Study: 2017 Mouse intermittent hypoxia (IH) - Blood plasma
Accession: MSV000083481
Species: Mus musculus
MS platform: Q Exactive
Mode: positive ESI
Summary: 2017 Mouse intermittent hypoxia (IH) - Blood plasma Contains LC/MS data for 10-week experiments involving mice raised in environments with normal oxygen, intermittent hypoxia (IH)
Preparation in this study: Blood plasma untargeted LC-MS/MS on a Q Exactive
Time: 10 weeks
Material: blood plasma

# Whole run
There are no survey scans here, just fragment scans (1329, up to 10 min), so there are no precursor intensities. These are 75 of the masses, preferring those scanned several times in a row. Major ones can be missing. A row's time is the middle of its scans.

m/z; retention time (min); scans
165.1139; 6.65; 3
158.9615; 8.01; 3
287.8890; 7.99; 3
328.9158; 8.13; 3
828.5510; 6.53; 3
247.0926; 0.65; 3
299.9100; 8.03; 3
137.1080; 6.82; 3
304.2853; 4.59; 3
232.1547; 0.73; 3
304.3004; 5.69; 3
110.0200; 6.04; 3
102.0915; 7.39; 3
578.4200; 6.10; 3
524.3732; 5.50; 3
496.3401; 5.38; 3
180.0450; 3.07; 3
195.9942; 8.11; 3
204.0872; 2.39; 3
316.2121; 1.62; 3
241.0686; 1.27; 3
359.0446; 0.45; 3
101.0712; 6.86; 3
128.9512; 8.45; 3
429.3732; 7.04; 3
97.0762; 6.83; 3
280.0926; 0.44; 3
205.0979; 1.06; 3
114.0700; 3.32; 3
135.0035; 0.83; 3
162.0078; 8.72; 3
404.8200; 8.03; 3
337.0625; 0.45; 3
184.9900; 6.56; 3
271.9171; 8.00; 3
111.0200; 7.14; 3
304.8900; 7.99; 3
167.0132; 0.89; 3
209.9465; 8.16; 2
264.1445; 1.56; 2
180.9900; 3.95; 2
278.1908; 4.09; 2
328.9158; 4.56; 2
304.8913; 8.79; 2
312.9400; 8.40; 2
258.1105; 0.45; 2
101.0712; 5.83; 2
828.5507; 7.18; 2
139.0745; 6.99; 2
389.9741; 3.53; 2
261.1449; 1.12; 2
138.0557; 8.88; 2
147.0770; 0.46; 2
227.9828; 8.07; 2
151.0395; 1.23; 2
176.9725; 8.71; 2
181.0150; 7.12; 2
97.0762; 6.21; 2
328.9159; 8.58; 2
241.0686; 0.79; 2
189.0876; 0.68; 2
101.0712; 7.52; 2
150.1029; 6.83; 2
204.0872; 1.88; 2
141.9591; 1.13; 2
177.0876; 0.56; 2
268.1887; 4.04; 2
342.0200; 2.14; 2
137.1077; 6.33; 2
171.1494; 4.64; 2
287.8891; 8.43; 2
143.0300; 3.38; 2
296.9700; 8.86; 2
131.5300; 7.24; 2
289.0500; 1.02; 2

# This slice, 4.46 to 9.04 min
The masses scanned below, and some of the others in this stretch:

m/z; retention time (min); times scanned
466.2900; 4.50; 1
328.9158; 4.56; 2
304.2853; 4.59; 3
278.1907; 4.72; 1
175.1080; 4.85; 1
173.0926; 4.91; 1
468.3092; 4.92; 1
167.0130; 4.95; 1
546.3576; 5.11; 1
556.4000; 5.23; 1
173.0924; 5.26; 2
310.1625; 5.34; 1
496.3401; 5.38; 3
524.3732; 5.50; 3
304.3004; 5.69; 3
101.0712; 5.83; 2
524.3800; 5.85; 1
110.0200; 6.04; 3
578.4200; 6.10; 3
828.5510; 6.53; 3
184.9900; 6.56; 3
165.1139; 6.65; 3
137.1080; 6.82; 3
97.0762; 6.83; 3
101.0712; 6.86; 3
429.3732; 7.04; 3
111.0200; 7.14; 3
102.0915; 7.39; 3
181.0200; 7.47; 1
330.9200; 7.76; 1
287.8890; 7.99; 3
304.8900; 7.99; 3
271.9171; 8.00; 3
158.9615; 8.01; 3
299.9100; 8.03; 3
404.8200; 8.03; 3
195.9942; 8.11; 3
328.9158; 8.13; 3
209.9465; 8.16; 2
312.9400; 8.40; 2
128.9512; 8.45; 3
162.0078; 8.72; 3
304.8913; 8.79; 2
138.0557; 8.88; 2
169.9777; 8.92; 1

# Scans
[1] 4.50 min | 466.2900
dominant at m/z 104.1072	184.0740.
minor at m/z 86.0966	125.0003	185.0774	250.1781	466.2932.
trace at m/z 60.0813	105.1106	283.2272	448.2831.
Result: C22H45NO7P+; most likely C22H44NO7P as [M+H]+. No structure assigned. Estimated probability 0.92. Likely class: Glycerophospholipids.
Peak assignments:
60.0813 C3H10N+
86.0966 C5H12N+
104.1072 C5H14NO+
125.0003 C2H6O4P+
184.0740 C5H15NO4P+
448.2831 C22H43NO6P+ (H2O lost)
466.2932 C22H45NO7P+ precursor

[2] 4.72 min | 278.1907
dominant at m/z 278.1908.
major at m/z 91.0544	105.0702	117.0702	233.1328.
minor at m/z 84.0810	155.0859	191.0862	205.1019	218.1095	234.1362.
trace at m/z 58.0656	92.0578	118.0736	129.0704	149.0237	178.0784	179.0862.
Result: Putatively Amitriptyline (C20H23N, [M+H]+): CN(C)CCC=C1c2ccccc2CCc2ccccc21. Belongs to Dibenzocycloheptenes.
Peak assignments:
58.0656 C3H8N+ dimethyliminium
84.0810 C5H10N+
91.0544 C7H7+ benzyl/tropylium
105.0702 C8H9+
117.0702 C9H9+
129.0704 C10H9+
155.0859 C12H11+
179.0862 C14H11+ (C6H13N lost)
191.0862 C15H11+ (C5H13N lost)
205.1019 C16H13+ (*C=C1c2ccccc2CCc2ccccc21)
218.1095 C17H14+•
233.1328 C18H17+ (C2H7N lost)
278.1908 C20H24N+ precursor

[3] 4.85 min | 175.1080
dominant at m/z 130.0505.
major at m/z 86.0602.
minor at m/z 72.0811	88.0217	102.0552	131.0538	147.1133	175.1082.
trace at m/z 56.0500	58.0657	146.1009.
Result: The ion is C7H15N2O3+. Estimated probability 1.00. Likely class: Carboxylic acids and derivatives.
Peak assignments:
56.0500 C3H6N+
72.0811 C4H10N+
86.0602 C4H8NO+ (C3H7NO2 lost)
102.0552 C4H8NO2+ (C3H7NO lost)
130.0505 C5H8NO3+ (C2H7N lost)
147.1133 C6H15N2O2+ (CO lost)
175.1082 C7H15N2O3+ precursor

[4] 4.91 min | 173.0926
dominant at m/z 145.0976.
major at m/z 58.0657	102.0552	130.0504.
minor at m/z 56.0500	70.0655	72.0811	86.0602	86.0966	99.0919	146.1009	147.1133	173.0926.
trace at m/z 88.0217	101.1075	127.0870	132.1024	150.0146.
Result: C7H13N2O3+; most likely C7H12N2O3 as [M+H]+. No structure assigned. Estimated probability 0.85. Likely class: Carboxylic acids and derivatives.
Peak assignments:
56.0500 C3H6N+
58.0657 C3H8N+
70.0655 C4H8N+
72.0811 C4H10N+
86.0602 C4H8NO+ (C3H5NO2 lost)
86.0966 C5H12N+ (C2HNO3 lost)
99.0919 C5H11N2+ (C2H2O3 lost)
102.0552 C4H8NO2+ (C3H5NO lost)
130.0504 C5H8NO3+ (C2H5N lost)
145.0976 C6H13N2O2+ (CO lost)
173.0926 C7H13N2O3+ precursor
Candidates for C7H12N2O3 [M+H]+, with the chance of each:
2-(4-methyl-2-oxopiperazin-1-yl)acetic acid, CN1CCN(CC(=O)O)C(=O)C1 (10%)
1,4-dimethyl-5-oxopiperazine-2-carboxylic acid, CN1CC(C(=O)O)N(C)CC1=O (4%)
other (86%)

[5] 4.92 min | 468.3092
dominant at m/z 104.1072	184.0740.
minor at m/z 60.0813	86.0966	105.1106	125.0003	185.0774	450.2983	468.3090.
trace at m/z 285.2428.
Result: Level 3: LPC 14:0 | C22H46NO7P | [M+H]+.
Peak assignments:
60.0813 C3H10N+
86.0966 C5H12N+
104.1072 C5H14NO+
125.0003 C2H6O4P+
184.0740 C5H15NO4P+
450.2983 C22H45NO6P+ (H2O lost)
468.3090 C22H47NO7P+ precursor

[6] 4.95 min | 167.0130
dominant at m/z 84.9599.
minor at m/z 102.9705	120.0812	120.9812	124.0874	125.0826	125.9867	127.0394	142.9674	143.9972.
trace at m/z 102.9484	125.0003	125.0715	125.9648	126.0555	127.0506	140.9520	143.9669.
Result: Reads as calcium adduct ion (CaC5H7N2O2+). Estimated probability 0.86.

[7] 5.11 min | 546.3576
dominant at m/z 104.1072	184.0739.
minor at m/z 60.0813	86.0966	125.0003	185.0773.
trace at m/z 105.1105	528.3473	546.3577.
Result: LPC 20:3, C28H52NO7P, [M+H]+; lysophosphatidylcholine by its class-specific fragments.
Peak assignments:
60.0813 C3H10N+
86.0966 C5H12N+
104.1072 C5H14NO+
125.0003 C2H6O4P+
184.0739 C5H15NO4P+
546.3577 C28H53NO7P+ precursor

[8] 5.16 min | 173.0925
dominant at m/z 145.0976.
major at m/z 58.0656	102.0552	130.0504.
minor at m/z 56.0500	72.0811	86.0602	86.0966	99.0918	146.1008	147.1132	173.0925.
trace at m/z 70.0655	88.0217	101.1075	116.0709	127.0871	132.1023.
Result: C7H13N2O3+; most likely C7H12N2O3 as [M+H]+. No structure assigned. Estimated probability 0.85. Likely class: Carboxylic acids and derivatives.
Peak assignments:
56.0500 C3H6N+
58.0656 C3H8N+
72.0811 C4H10N+
86.0602 C4H8NO+ (C3H5NO2 lost)
86.0966 C5H12N+ (C2HNO3 lost)
99.0918 C5H11N2+ (C2H2O3 lost)
101.1075 C5H13N2+ (C2O3 lost)
102.0552 C4H8NO2+ (C3H5NO lost)
130.0504 C5H8NO3+ (C2H5N lost)
145.0976 C6H13N2O2+ (CO lost)
173.0925 C7H13N2O3+ precursor
Candidates for C7H12N2O3 [M+H]+, with the chance of each:
2-(4-methyl-2-oxopiperazin-1-yl)acetic acid, CN1CCN(CC(=O)O)C(=O)C1 (10%)
1,4-dimethyl-5-oxopiperazine-2-carboxylic acid, CN1CC(C(=O)O)N(C)CC1=O (4%)
other (86%)

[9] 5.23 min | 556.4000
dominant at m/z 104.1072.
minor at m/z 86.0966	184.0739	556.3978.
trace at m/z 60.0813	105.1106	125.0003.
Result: Small ions: 104.1072 C5H14NO+, 86.0966 C5H12N+. Formula candidates: C34H54NO5+ 0.75; C27H59NO8P+ 0.12. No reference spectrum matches.

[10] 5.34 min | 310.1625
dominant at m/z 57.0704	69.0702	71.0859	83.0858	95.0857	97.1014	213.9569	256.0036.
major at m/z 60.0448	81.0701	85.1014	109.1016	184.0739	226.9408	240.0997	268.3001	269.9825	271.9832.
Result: Small ions: 109.1016 C8H13+, 97.1014 C7H13+, 95.0857 C7H11+, 85.1014 C6H13+, 83.0858 C6H11+, 81.0701 C6H9+, 71.0859 C5H11+, 69.0702 C5H9+, 60.0448 C2H6NO+, 57.0704 C4H9+. No formula scored well. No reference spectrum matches.

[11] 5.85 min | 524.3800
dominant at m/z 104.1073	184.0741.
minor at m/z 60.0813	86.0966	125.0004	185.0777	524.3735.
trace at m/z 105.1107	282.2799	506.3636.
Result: Small ions: 104.1073 C5H14NO+, 86.0966 C5H12N+, 60.0813 C3H10N+. Formula candidates: C26H54NO9+ 0.68. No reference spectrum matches.

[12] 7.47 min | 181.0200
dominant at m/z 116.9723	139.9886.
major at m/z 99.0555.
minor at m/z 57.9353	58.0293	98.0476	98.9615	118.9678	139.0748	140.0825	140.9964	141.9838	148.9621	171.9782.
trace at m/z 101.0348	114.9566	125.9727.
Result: No formula scored well. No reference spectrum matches.

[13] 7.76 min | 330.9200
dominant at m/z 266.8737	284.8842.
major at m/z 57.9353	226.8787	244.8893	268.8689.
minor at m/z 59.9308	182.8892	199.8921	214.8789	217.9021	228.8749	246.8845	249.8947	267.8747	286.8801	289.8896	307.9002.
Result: Reads as inorganic or metal-containing ion. Estimated probability 0.80.

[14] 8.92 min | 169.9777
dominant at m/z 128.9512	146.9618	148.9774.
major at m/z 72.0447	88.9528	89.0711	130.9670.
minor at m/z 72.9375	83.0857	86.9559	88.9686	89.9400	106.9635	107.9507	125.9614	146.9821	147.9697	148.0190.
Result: Reads as inorganic or metal-containing ion. Estimated probability 0.80.

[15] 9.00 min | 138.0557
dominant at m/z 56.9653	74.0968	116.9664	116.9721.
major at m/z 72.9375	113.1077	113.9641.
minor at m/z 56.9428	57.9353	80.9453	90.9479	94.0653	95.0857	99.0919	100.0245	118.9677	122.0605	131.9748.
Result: Tentative composition C7H8NO2+. This spectrum alone may not be enough to confirm it. Some main peaks are unassigned, so the spectrum may be mixed.

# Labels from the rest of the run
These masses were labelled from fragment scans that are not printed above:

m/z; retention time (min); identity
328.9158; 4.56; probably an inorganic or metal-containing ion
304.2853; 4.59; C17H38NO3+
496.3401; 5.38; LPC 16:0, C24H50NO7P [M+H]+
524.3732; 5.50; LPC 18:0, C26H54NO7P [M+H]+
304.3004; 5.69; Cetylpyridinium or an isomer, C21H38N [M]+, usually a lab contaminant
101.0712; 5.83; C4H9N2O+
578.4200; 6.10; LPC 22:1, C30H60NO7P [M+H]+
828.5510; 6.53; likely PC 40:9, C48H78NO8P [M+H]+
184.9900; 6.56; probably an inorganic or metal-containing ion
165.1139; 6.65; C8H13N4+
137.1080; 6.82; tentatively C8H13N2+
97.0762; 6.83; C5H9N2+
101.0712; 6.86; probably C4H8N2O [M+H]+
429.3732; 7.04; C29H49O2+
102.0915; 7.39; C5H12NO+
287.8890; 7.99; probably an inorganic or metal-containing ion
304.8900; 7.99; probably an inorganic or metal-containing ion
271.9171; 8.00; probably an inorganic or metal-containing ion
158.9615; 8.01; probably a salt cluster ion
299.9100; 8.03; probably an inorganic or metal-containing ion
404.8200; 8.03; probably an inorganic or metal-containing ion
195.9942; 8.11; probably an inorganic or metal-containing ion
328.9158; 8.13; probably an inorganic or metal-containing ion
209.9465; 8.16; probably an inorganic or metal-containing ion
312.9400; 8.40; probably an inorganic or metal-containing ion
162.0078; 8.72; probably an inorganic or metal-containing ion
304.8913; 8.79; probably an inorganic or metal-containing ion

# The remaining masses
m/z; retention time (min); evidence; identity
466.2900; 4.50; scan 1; probably C22H44NO7P [M+H]+
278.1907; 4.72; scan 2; putatively Amitriptyline, C20H23N [M+H]+
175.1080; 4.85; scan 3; C7H15N2O3+
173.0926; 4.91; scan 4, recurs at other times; probably C7H12N2O3 [M+H]+ (perhaps background, or a peak's tail)
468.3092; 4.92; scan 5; LPC 14:0, C22H46NO7P [M+H]+
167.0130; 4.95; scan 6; probably a calcium adduct ion
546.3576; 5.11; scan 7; LPC 20:3, C28H52NO7P [M+H]+
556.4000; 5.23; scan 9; unlabelled
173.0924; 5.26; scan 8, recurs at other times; probably C7H12N2O3 [M+H]+ (perhaps background, or a peak's tail)
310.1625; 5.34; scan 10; unlabelled
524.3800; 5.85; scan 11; unlabelled
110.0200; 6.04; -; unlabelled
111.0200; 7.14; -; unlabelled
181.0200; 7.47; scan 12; unlabelled
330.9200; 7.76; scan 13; probably an inorganic or metal-containing ion
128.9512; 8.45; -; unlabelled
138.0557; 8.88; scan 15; tentatively C7H8NO2+ (the spectrum may be mixed)
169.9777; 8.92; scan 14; probably an inorganic or metal-containing ion